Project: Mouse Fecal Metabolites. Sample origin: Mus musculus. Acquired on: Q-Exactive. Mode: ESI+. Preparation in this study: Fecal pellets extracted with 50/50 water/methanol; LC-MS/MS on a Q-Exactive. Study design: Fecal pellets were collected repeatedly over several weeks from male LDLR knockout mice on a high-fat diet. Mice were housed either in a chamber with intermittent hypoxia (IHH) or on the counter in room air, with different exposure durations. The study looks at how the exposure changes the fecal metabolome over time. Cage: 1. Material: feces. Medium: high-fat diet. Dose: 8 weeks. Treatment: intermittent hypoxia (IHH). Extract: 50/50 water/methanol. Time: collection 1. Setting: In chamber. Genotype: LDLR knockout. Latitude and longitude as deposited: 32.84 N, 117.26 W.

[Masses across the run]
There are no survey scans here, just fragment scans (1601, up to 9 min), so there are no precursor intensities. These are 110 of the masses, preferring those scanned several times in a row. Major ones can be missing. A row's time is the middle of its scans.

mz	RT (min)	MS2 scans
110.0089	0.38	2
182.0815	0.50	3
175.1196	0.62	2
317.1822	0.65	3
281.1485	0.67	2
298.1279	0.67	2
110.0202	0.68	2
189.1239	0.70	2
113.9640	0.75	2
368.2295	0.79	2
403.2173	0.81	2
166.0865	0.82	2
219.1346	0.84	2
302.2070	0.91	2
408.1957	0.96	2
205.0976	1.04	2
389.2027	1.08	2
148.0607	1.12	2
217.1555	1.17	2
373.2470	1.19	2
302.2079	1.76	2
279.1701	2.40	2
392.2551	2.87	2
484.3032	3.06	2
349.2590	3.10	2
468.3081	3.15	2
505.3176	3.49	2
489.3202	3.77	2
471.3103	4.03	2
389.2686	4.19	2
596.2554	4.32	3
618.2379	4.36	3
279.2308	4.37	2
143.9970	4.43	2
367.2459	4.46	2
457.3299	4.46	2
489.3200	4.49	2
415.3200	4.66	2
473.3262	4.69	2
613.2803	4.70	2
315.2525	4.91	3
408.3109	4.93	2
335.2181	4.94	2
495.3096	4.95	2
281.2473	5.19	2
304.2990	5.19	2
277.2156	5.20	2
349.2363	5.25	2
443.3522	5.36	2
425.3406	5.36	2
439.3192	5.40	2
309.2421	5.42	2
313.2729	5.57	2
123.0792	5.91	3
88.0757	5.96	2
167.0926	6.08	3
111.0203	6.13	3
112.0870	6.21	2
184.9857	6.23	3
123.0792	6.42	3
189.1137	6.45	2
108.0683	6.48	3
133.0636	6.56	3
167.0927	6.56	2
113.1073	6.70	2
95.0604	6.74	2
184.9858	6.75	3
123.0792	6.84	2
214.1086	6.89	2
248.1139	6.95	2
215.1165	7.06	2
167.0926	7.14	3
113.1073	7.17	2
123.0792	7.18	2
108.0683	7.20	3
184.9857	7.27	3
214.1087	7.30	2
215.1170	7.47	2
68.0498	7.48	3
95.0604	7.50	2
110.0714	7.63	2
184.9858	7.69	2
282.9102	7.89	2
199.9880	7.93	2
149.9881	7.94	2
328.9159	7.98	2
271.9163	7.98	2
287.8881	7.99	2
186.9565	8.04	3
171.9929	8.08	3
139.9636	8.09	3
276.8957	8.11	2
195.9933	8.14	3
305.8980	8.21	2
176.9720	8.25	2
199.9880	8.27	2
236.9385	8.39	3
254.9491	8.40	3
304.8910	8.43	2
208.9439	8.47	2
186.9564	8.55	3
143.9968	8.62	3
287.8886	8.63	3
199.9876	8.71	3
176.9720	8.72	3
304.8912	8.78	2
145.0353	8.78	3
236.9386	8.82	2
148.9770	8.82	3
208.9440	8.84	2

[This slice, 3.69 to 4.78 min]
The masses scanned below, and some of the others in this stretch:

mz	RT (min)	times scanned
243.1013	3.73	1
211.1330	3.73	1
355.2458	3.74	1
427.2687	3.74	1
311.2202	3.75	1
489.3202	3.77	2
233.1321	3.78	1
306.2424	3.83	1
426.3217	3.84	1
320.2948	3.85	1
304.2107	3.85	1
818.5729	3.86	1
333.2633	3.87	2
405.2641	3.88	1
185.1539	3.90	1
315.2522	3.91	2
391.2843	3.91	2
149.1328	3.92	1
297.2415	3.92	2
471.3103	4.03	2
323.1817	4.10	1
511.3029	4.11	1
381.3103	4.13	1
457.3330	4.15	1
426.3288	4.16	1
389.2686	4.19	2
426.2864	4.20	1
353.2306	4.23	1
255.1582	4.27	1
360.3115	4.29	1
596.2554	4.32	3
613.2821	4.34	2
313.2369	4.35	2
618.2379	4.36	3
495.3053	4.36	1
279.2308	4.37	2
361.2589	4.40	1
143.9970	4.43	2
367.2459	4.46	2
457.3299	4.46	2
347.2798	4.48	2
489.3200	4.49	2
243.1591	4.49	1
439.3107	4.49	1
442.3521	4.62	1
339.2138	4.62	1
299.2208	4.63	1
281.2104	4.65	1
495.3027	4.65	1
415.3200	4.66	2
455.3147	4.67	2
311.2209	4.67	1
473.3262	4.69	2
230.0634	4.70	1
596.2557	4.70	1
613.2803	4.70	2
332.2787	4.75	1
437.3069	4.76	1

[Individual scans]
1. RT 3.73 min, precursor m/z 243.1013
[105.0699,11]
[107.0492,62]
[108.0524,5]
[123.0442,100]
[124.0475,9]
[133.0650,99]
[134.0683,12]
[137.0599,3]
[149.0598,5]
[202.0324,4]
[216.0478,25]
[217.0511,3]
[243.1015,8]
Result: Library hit: Equol; C15H14O3; [M+H]+; Oc1ccc(C2COc3cc(O)ccc3C2)cc1. Belongs to Phenylpropanoids and polyketides > Isoflavonoids.
Fragment ions: 105.0699: C8H9+; 107.0492: C7H7O+ hydroxybenzyl; 123.0442: C7H7O2+; 133.0650: C9H9O+; 137.0599: C8H9O2+; 149.0598: C9H9O2+ (loss of C6H6O); 243.1015: precursor

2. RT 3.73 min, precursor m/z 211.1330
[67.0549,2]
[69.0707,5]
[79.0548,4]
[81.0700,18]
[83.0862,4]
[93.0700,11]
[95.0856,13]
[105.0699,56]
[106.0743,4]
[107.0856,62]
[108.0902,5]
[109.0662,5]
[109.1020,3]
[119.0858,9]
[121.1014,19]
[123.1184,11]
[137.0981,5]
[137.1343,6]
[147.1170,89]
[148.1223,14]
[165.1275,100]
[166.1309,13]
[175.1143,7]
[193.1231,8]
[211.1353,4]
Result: C12H19O3+; most likely C12H18O3 as [M+H]+. No structure assigned. Confidence 0.76.
Fragment ions: 69.0707: C5H9+; 81.0700: C6H9+; 83.0862: C6H11+; 93.0700: C7H9+; 95.0856: C7H11+; 105.0699: C8H9+; 107.0856: C8H11+; 109.0662: C7H9O+; 119.0858: C9H11+ (loss of C3H8O3); 121.1014: C9H13+ (loss of C3H6O3); 123.1184: C9H15+ (loss of C3H4O3); 147.1170: C11H15+ (loss of CH2O2 + H2O); 165.1275: C11H17O+ (loss of CH2O2); 193.1231: C12H17O2+ (loss of H2O); 211.1353: precursor

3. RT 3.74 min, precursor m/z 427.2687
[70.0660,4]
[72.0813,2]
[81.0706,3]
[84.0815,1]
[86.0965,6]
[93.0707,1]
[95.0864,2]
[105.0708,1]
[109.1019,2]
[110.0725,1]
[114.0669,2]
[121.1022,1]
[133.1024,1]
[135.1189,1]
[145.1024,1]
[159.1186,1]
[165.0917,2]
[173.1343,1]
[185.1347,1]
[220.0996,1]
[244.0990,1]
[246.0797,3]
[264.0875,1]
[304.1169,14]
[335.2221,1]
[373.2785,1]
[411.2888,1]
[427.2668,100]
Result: Low-mass fragments fit 145.1024 C11H13+, 133.1024 C10H13+, 121.1022 C9H13+, 109.1019 C8H13+, 105.0708 C8H9+, 95.0864 C7H11+, 93.0707 C7H9+, 86.0965 C5H12N+, 84.0815 C5H10N+, 81.0706 C6H9+, 72.0813 C4H10N+, 70.0660 C4H8N+. Formula: undetermined. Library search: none.

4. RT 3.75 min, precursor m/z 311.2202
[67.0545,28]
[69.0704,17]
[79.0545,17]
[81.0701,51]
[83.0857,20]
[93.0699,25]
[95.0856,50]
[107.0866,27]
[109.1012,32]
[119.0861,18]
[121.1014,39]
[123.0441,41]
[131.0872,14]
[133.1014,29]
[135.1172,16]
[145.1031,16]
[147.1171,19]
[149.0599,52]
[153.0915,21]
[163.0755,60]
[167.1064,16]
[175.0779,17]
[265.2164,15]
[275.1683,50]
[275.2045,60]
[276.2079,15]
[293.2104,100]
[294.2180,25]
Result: Ion formula C18H31O4+; adduct and structure open. Confidence 0.92.
Fragment ions: 67.0545: C5H7+; 69.0704: C5H9+; 79.0545: C6H7+; 81.0701: C6H9+; 83.0857: C6H11+; 93.0699: C7H9+; 95.0856: C7H11+; 107.0866: C8H11+; 109.1012: C8H13+; 119.0861: C9H11+; 121.1014: C9H13+; 123.0441: C7H7O2+; 133.1014: C10H13+; 135.1172: C10H15+; 147.1171: C11H15+; 149.0599: C9H9O2+; 153.0915: C9H13O2+; 163.0755: C10H11O2+; 167.1064: C10H15O2+; 265.2164: C17H29O2+ (loss of CH2O2); 293.2104: C18H29O3+ (loss of H2O)

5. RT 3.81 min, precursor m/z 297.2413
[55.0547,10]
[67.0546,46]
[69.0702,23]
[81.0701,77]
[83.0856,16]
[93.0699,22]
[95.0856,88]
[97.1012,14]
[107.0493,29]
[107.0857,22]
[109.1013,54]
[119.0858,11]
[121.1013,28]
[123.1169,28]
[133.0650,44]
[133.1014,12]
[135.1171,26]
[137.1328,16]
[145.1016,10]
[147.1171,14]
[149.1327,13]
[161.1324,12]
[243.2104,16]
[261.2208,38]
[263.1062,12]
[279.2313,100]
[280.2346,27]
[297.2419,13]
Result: Ion formula C18H33O3+; adduct and structure open. Confidence 1.00.
Fragment ions: 55.0547: C4H7+; 67.0546: C5H7+; 69.0702: C5H9+; 81.0701: C6H9+; 83.0856: C6H11+; 93.0699: C7H9+; 95.0856: C7H11+; 97.1012: C7H13+; 107.0493: C7H7O+; 107.0857: C8H11+; 109.1013: C8H13+; 119.0858: C9H11+; 121.1013: C9H13+; 123.1169: C9H15+; 133.0650: C9H9O+; 133.1014: C10H13+; 135.1171: C10H15+; 137.1328: C10H17+; 145.1016: C11H13+; 147.1171: C11H15+; 149.1327: C11H17+; 161.1324: C12H17+; 243.2104: C18H27+ (loss of 3 H2O); 261.2208: C18H29O+ (loss of 2 H2O); 279.2313: C18H31O2+ (loss of H2O); 297.2419: precursor

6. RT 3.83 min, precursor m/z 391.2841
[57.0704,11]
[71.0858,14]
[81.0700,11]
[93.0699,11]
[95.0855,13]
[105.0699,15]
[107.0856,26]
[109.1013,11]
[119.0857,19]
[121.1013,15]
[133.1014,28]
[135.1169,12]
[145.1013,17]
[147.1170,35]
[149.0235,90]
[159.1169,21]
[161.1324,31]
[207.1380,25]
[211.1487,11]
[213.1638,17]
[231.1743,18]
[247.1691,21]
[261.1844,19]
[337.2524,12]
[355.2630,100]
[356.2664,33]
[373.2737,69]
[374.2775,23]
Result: Ion formula C24H39O4+; adduct and structure open. Confidence 1.00. Likely class: Steroids and steroid derivatives.
Fragment ions: 57.0704: C4H9+; 71.0858: C5H11+; 81.0700: C6H9+; 93.0699: C7H9+; 95.0855: C7H11+; 105.0699: C8H9+; 107.0856: C8H11+; 109.1013: C8H13+; 119.0857: C9H11+; 121.1013: C9H13+; 133.1014: C10H13+; 135.1169: C10H15+; 145.1013: C11H13+; 147.1170: C11H15+; 149.0235: C8H5O3+; 159.1169: C12H15+; 161.1324: C12H17+; 207.1380: C13H19O2+; 211.1487: C16H19+; 213.1638: C16H21+; 231.1743: C16H23O+; 247.1691: C16H23O2+; 261.1844: C17H25O2+; 337.2524: C24H33O+ (loss of 3 H2O); 355.2630: C24H35O2+ (loss of 2 H2O); 373.2737: C24H37O3+ (loss of H2O)

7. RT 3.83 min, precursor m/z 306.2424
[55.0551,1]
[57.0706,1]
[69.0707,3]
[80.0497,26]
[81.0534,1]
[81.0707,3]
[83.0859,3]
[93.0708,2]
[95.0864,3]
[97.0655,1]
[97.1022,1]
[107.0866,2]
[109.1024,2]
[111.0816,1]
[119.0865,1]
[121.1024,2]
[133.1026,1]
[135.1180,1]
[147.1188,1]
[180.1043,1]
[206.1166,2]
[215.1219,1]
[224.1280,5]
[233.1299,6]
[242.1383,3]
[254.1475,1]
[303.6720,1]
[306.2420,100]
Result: Best ion formula, uncertain: C19H32NO2+. Confidence 0.80.
Fragment ions: 69.0707: C5H9+; 80.0497: C5H6N+; 81.0707: C6H9+; 83.0859: C6H11+; 93.0708: C7H9+; 95.0864: C7H11+; 107.0866: C8H11+; 109.1024: C8H13+; 121.1024: C9H13+; 206.1166: C12H16NO2+; 306.2420: precursor

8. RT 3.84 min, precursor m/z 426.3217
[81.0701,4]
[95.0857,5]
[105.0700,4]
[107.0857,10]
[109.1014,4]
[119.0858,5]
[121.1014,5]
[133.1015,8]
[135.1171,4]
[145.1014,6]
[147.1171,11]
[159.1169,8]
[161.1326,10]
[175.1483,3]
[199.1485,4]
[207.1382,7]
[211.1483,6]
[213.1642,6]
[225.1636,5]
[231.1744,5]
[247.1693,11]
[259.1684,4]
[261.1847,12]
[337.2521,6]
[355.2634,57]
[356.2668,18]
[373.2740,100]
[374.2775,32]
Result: cholic acid, CC(CCC(=O)O)C1CCC2C3C(O)CC4CC(O)CCC4(C)C3CC(O)C12C or a close isomer (C24H40O5, [M+NH4]+). Confidence 0.90. Likely class: Steroids and steroid derivatives.
Fragment ions: 81.0701: C6H9+; 95.0857: C7H11+; 105.0700: C8H9+; 107.0857: C8H11+; 109.1014: C8H13+; 119.0858: C9H11+; 121.1014: C9H13+; 133.1015: C10H13+; 145.1014: C11H13+; 147.1171: C11H15+; 159.1169: C12H15+; 161.1326: C12H17+; 207.1382: C13H19O2+; 211.1483: C16H19+; 213.1642: C16H21+; 225.1636: C17H21+; 231.1744: C16H23O+; 337.2521: C24H33O+; 355.2634: C24H35O2+; 373.2740: C24H37O3+ (loss of 2 H2O + NH3)
Structure candidates for C24H40O5 [M+NH4]+, most likely first: cholic acid, CC(CCC(=O)O)C1CCC2C3C(O)CC4CC(O)CCC4(C)C3CC(O)C12C, p=0.29; Muricholic acid, CC(CCC(=O)O)C1CCC2C3C(O)C(O)C4CC(O)CCC4(C)C3CCC12C, p=0.16; 1,3,12-Trihydroxycholan-24-oic acid, CC(CCC(=O)O)C1CCC2C3CCC4CC(O)CC(O)C4(C)C3CC(O)C12C, p=0.05; avicholic acid, CC(CCC(=O)O)C1C(O)CC2C3C(O)CC4CC(O)CCC4(C)C3CCC21C, p=0.04; 6a,12a-Dihydroxylithocholic acid, CC(CCC(=O)O)C1CCC2C3CC(O)C4CC(O)CCC4(C)C3CC(O)C12C, p=0.04; other, p=0.42

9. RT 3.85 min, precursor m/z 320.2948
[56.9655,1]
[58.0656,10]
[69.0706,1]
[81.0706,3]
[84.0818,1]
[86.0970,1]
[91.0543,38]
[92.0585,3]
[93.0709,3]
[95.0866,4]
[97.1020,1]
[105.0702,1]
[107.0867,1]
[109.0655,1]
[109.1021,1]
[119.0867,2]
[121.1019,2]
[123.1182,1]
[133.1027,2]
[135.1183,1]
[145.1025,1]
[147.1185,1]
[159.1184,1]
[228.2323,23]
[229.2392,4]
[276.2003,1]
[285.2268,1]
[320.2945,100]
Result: C21H38NO+; most likely C21H38NO as [M]+. No structure assigned. Confidence 0.91. Likely class: Benzene and substituted derivatives.
Fragment ions: 58.0656: C3H8N+; 81.0706: C6H9+; 91.0543: C7H7+; 93.0709: C7H9+; 95.0866: C7H11+; 119.0867: C9H11+; 121.1019: C9H13+; 133.1027: C10H13+; 228.2323: C14H30NO+ (loss of C7H8); 320.2945: precursor
Structure candidates for C21H38NO [M]+, most likely first: benzyl-(12-hydroxydodecyl)-dimethylazanium, C[N+](C)(CCCCCCCCCCCCO)Cc1ccccc1, p=0.49; benzyl-(11-hydroxydodecyl)-dimethylazanium, CC(O)CCCCCCCCCC[N+](C)(C)Cc1ccccc1, p=0.08; benzyl-(2-hydroxydodecyl)-dimethylazanium, CCCCCCCCCCC(O)C[N+](C)(C)Cc1ccccc1, p=0.05; other, p=0.38

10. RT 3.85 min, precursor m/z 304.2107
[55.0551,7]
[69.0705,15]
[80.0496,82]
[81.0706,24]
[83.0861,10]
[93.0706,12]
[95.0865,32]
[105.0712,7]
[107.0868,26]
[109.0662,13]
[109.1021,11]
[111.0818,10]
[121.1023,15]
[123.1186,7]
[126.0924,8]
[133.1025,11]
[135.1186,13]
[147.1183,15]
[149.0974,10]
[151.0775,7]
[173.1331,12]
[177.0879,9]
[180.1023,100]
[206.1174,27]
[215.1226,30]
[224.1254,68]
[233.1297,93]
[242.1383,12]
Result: Best ion formula, uncertain: C15H30NO5+. Another ion of the same compound would help confirm this. Confidence 0.73.
Fragment ions: 55.0551: C4H7+; 69.0705: C5H9+; 80.0496: C5H6N+; 81.0706: C6H9+; 83.0861: C6H11+; 93.0706: C7H9+; 95.0865: C7H11+; 105.0712: C8H9+; 107.0868: C8H11+; 109.0662: C7H9O+; 109.1021: C8H13+; 111.0818: C7H11O+; 121.1023: C9H13+; 126.0924: C7H12NO+; 133.1025: C10H13+; 147.1183: C11H15+; 149.0974: C10H13O+; 173.1331: C13H17+; 206.1174: C12H16NO2+; 242.1383: C12H20NO4+

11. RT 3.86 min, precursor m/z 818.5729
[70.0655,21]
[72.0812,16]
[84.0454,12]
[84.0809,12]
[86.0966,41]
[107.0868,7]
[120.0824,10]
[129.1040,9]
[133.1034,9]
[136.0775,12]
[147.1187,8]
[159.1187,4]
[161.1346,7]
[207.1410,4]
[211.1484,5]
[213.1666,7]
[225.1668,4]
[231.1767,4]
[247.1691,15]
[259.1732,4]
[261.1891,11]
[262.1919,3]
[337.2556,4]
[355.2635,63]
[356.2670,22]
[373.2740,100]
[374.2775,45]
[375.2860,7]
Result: Low-mass fragments fit 107.0868 C8H11+, 86.0966 C5H12N+, 84.0809 C5H10N+, 84.0454 C4H6NO+, 72.0812 C4H10N+, 70.0655 C4H8N+. Formula: undetermined. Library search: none.

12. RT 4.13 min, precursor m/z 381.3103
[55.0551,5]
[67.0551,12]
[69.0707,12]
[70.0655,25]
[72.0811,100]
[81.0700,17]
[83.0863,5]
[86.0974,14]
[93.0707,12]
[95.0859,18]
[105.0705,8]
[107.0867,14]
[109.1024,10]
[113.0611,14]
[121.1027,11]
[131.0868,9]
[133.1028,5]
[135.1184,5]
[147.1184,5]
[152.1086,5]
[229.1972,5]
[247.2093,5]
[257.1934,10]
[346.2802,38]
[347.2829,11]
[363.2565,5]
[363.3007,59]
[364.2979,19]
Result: Mass differences fit H2O to 363.3007. Low-mass fragments fit 152.1086 C9H14NO+, 135.1184 C10H15+, 131.0868 C10H11+, 121.1027 C9H13+, 113.0611 C6H9O2+, 109.1024 C8H13+, 107.0867 C8H11+, 105.0705 C8H9+, 95.0859 C7H11+, 93.0707 C7H9+, 86.0974 C5H12N+, 83.0863 C6H11+, 81.0700 C6H9+, 72.0811 C4H10N+, 70.0655 C4H8N+, 69.0707 C5H9+, 67.0551 C5H7+, 55.0551 C4H7+. Formula: undetermined. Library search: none.

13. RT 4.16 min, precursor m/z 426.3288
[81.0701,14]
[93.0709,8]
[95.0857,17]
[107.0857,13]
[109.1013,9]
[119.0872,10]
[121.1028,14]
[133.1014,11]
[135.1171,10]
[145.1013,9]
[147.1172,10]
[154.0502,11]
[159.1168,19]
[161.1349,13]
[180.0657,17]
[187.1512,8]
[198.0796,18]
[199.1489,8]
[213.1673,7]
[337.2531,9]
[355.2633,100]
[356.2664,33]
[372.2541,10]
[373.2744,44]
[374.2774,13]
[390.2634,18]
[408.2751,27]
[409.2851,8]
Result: Low-mass fragments fit 147.1172 C11H15+, 145.1013 C11H13+, 135.1171 C10H15+, 133.1014 C10H13+, 121.1028 C9H13+, 109.1013 C8H13+, 107.0857 C8H11+, 95.0857 C7H11+, 93.0709 C7H9+, 81.0701 C6H9+. Formula: undetermined. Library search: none.

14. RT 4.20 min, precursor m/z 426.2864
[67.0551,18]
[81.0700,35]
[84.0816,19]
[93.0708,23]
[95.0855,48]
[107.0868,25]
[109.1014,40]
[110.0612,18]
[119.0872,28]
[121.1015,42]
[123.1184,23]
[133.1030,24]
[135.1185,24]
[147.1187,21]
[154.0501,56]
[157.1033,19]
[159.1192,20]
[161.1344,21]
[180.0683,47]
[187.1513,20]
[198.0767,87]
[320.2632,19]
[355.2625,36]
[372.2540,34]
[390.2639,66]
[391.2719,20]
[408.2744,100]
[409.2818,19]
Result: Best ion formula, uncertain: C23H40NO6+. Confidence 0.55.
Fragment ions: 67.0551: C5H7+; 81.0700: C6H9+; 93.0708: C7H9+; 95.0855: C7H11+; 107.0868: C8H11+; 109.1014: C8H13+; 121.1015: C9H13+; 123.1184: C9H15+; 154.0501: C7H8NO3+; 198.0767: C9H12NO4+; 372.2540: C23H34NO3+ (loss of 3 H2O); 390.2639: C23H36NO4+ (loss of 2 H2O); 408.2744: C23H38NO5+ (loss of H2O)

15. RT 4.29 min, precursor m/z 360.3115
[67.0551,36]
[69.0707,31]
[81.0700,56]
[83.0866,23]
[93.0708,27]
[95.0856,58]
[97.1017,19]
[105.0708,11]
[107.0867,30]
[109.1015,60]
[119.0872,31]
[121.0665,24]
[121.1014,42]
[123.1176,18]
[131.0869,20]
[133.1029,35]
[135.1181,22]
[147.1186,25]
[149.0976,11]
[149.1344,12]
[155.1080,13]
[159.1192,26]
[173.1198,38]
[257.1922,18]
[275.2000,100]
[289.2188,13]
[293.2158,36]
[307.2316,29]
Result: C20H42NO4+; most likely C20H38O4 as [M+NH4]+. No structure assigned. Confidence 0.78.
Fragment ions: 67.0551: C5H7+; 69.0707: C5H9+; 81.0700: C6H9+; 83.0866: C6H11+; 93.0708: C7H9+; 95.0856: C7H11+; 97.1017: C7H13+; 105.0708: C8H9+; 107.0867: C8H11+; 109.1015: C8H13+; 121.1014: C9H13+; 123.1176: C9H15+; 131.0869: C10H11+; 135.1181: C10H15+; 149.0976: C10H13O+; 155.1080: C9H15O2+

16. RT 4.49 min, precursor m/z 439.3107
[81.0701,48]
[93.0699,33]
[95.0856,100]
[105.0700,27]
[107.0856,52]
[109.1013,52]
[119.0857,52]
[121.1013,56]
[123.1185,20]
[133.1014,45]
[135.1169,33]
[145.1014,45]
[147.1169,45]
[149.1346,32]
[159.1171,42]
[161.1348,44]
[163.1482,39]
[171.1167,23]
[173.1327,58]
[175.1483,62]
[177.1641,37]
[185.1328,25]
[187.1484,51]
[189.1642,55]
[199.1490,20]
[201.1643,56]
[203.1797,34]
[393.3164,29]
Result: Low-mass fragments fit 173.1327 C13H17+, 163.1482 C12H19+, 159.1171 C12H15+, 147.1169 C11H15+, 145.1014 C11H13+, 135.1169 C10H15+, 133.1014 C10H13+, 121.1013 C9H13+, 119.0857 C9H11+, 109.1013 C8H13+, 107.0856 C8H11+, 105.0700 C8H9+, 95.0856 C7H11+, 93.0699 C7H9+, 81.0701 C6H9+. Tentative formulas, best first: C31H39N2+, score 0.13. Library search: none.

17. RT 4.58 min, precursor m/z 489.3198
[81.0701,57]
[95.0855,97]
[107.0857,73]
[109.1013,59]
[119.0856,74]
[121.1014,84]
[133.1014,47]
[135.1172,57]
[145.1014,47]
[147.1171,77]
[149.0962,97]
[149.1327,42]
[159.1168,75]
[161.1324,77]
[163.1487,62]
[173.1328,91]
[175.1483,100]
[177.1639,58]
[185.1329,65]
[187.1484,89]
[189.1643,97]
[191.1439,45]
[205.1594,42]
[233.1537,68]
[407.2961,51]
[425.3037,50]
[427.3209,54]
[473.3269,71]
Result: Ion formula C29H45O6+; adduct and structure open. Confidence 0.99.
Fragment ions: 81.0701: C6H9+; 95.0855: C7H11+; 107.0857: C8H11+; 109.1013: C8H13+; 119.0856: C9H11+; 121.1014: C9H13+; 133.1014: C10H13+; 135.1172: C10H15+; 145.1014: C11H13+; 147.1171: C11H15+; 149.0962: C10H13O+; 149.1327: C11H17+; 159.1168: C12H15+; 161.1324: C12H17+; 163.1487: C12H19+; 173.1328: C13H17+; 175.1483: C13H19+; 177.1639: C13H21+; 185.1329: C14H17+; 187.1484: C14H19+; 189.1643: C14H21+; 191.1439: C13H19O+; 205.1594: C14H21O+; 233.1537: C15H21O2+; 407.2961: C28H39O2+; 425.3037: C28H41O3+ (loss of CH2O2 + H2O); 427.3209: C28H43O3+ (loss of CH2O3)

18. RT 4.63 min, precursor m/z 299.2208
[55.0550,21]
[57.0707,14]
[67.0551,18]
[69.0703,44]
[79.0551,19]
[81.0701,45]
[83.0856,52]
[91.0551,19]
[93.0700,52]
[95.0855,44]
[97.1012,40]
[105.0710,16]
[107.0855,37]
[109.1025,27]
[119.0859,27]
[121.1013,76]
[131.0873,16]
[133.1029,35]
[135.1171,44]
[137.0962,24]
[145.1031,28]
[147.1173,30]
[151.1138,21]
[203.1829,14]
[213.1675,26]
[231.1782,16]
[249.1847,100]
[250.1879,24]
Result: Ion formula C17H31O4+; adduct and structure open. Confidence 1.00.
Fragment ions: 55.0550: C4H7+; 57.0707: C4H9+; 67.0551: C5H7+; 69.0703: C5H9+; 79.0551: C6H7+; 81.0701: C6H9+; 83.0856: C6H11+; 91.0551: C7H7+; 93.0700: C7H9+; 95.0855: C7H11+; 97.1012: C7H13+; 105.0710: C8H9+; 107.0855: C8H11+; 109.1025: C8H13+; 119.0859: C9H11+; 121.1013: C9H13+; 135.1171: C10H15+; 137.0962: C9H13O+; 147.1173: C11H15+; 249.1847: C16H25O2+

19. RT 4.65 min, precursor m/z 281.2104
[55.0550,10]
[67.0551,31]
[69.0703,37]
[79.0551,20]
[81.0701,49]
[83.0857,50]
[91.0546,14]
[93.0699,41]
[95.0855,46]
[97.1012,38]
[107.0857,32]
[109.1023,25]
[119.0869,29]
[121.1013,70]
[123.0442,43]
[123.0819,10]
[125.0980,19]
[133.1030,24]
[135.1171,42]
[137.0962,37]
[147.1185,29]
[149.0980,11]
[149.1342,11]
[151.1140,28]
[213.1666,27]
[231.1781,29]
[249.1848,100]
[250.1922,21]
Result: Ion formula C17H29O3+; adduct and structure open. Confidence 1.00.
Fragment ions: 55.0550: C4H7+; 67.0551: C5H7+; 69.0703: C5H9+; 79.0551: C6H7+; 81.0701: C6H9+; 83.0857: C6H11+; 91.0546: C7H7+; 93.0699: C7H9+; 95.0855: C7H11+; 97.1012: C7H13+; 107.0857: C8H11+; 109.1023: C8H13+; 119.0869: C9H11+; 121.1013: C9H13+; 123.0442: C7H7O2+; 123.0819: C8H11O+; 135.1171: C10H15+; 137.0962: C9H13O+; 147.1185: C11H15+; 249.1848: C16H25O2+ (loss of CH4O)

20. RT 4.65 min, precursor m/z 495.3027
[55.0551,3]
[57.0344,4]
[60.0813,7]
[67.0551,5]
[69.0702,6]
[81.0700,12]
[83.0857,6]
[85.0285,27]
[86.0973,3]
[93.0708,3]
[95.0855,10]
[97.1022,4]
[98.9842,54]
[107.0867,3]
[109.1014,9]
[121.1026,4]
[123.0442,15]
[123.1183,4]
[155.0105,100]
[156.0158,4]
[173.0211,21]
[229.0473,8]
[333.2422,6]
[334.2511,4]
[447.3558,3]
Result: A weak lead: LPG O-18:2, C24H47O8P, [M+H]+. Confidence 0.59.
Fragment ions: 67.0551: C5H7+; 69.0702: C5H9+; 81.0700: C6H9+; 83.0857: C6H11+; 85.0285: C4H5O2+; 95.0855: C7H11+; 97.1022: C7H13+; 98.9842: H4O4P+; 109.1014: C8H13+; 123.0442: C7H7O2+; 155.0105: C3H8O5P+; 173.0211: C3H10O6P+; 229.0473: C6H14O7P+; 333.2422: C21H33O3+

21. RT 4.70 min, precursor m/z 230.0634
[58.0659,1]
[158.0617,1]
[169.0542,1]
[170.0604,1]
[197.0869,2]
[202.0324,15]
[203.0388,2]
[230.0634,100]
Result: C13H12NOS+; most likely C13H11NOS as [M+H]+. No structure assigned. Confidence 0.91.
Fragment ions: 202.0324: C11H8NOS+ (loss of C2H4); 230.0634: precursor
Structure candidates for C13H11NOS [M+H]+, most likely first: CCN1C(=O)c2cccc3c(S)ccc1c23 (in silico), p=0.13; other, p=0.87

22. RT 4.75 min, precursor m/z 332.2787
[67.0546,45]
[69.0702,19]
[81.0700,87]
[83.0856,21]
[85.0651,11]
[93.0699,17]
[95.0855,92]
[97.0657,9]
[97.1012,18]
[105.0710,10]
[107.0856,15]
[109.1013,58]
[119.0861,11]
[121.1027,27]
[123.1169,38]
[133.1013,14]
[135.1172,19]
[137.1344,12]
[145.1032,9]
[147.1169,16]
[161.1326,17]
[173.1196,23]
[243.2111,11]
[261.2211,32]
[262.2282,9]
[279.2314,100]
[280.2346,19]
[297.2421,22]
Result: C18H38NO4+; most likely C18H34O4 as [M+NH4]+. No structure assigned. Confidence 0.98.
Fragment ions: 67.0546: C5H7+; 69.0702: C5H9+; 81.0700: C6H9+; 83.0856: C6H11+; 85.0651: C5H9O+; 93.0699: C7H9+; 95.0855: C7H11+; 97.0657: C6H9O+; 97.1012: C7H13+; 105.0710: C8H9+; 107.0856: C8H11+; 109.1013: C8H13+; 119.0861: C9H11+; 121.1027: C9H13+; 123.1169: C9H15+; 133.1013: C10H13+; 135.1172: C10H15+; 147.1169: C11H15+; 161.1326: C12H17+; 243.2111: C18H27+; 261.2211: C18H29O+; 279.2314: C18H31O2+ (loss of 2 H2O + NH3); 297.2421: C18H33O3+ (loss of H2O + NH3)

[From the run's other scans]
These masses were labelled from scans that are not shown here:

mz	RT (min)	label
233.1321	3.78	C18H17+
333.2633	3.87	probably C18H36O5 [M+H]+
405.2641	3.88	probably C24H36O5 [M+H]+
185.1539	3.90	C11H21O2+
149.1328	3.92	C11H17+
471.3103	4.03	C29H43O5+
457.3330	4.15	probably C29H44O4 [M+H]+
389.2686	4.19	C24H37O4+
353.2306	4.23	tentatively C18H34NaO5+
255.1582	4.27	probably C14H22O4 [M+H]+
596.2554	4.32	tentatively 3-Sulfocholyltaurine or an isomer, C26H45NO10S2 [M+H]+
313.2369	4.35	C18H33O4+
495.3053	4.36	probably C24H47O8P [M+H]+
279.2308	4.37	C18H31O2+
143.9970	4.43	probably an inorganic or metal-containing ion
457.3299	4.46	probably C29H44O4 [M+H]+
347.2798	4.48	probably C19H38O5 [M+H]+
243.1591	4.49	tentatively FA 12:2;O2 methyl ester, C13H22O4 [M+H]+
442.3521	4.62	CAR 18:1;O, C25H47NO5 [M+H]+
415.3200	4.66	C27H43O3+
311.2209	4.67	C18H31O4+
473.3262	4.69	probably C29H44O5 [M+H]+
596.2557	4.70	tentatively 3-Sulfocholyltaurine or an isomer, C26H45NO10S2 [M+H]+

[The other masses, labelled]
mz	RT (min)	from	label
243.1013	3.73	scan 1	putatively Equol, C15H14O3 [M+H]+
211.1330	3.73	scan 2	probably C12H18O3 [M+H]+
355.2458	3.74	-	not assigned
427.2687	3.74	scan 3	not assigned
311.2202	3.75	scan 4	C18H31O4+
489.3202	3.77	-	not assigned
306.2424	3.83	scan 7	tentatively C19H32NO2+
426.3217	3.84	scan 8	cholic acid or an isomer, C24H40O5 [M+NH4]+
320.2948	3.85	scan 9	probably C21H38NO [M]+
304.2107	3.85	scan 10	tentatively C15H30NO5+
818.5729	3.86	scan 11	not assigned
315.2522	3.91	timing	probably [M+H-H2O]+ of the molecule that gives 333.2633 (C18H36O5)
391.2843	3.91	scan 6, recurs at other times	C24H39O4+ (perhaps background, or a peak's tail)
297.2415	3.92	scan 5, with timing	probably [M+H-2H2O]+ of the molecule that gives 333.2633 (C18H36O5)
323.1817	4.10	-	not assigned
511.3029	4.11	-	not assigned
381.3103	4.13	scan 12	not assigned
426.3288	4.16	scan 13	not assigned
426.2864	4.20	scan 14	tentatively C23H40NO6+
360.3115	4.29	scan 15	probably C20H38O4 [M+NH4]+
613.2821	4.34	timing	probably [M+NH4]+ of the molecule that gives 596.2554 (tentatively 3-Sulfocholyltaurine or an isomer)
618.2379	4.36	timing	probably [M+Na]+ of the molecule that gives 596.2554 (tentatively 3-Sulfocholyltaurine or an isomer)
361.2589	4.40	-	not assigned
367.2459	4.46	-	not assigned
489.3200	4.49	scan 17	C29H45O6+
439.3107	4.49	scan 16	not assigned
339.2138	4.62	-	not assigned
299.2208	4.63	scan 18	C17H31O4+
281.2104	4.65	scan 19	C17H29O3+
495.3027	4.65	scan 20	tentatively LPG O-18:2, C24H47O8P [M+H]+
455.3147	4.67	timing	probably [M+H-H2O]+ of the molecule that gives 473.3262 (C29H44O5)
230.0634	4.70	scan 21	probably C13H11NOS [M+H]+
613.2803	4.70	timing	probably [M+NH4]+ of the molecule that gives 596.2557 (tentatively 3-Sulfocholyltaurine or an isomer)
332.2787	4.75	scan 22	probably C18H34O4 [M+NH4]+
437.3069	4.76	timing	probably [M+H-2H2O]+ of the molecule that gives 473.3262 (C29H44O5)

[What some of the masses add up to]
- At 3.87 min, 3 masses probably come from one molecule, C18H36O5: 333.2633 [M+H]+, 315.2522 [M+H-H2O]+ and 297.2415 [M+H-2H2O]+.
- At 4.32 min, 3 masses probably come from one molecule, tentatively 3-Sulfocholyltaurine or an isomer (C26H45NO10S2): 596.2554 [M+H]+, 618.2379 [M+Na]+ and 613.2821 [M+NH4]+.
- At 4.69 min, 3 masses probably come from one molecule, C29H44O5: 473.3262 [M+H]+, 455.3147 [M+H-H2O]+ and 437.3069 [M+H-2H2O]+.
- At 4.70 min, 2 masses probably come from one molecule, tentatively 3-Sulfocholyltaurine or an isomer (C26H45NO10S2): 596.2557 [M+H]+ and 613.2803 [M+NH4]+.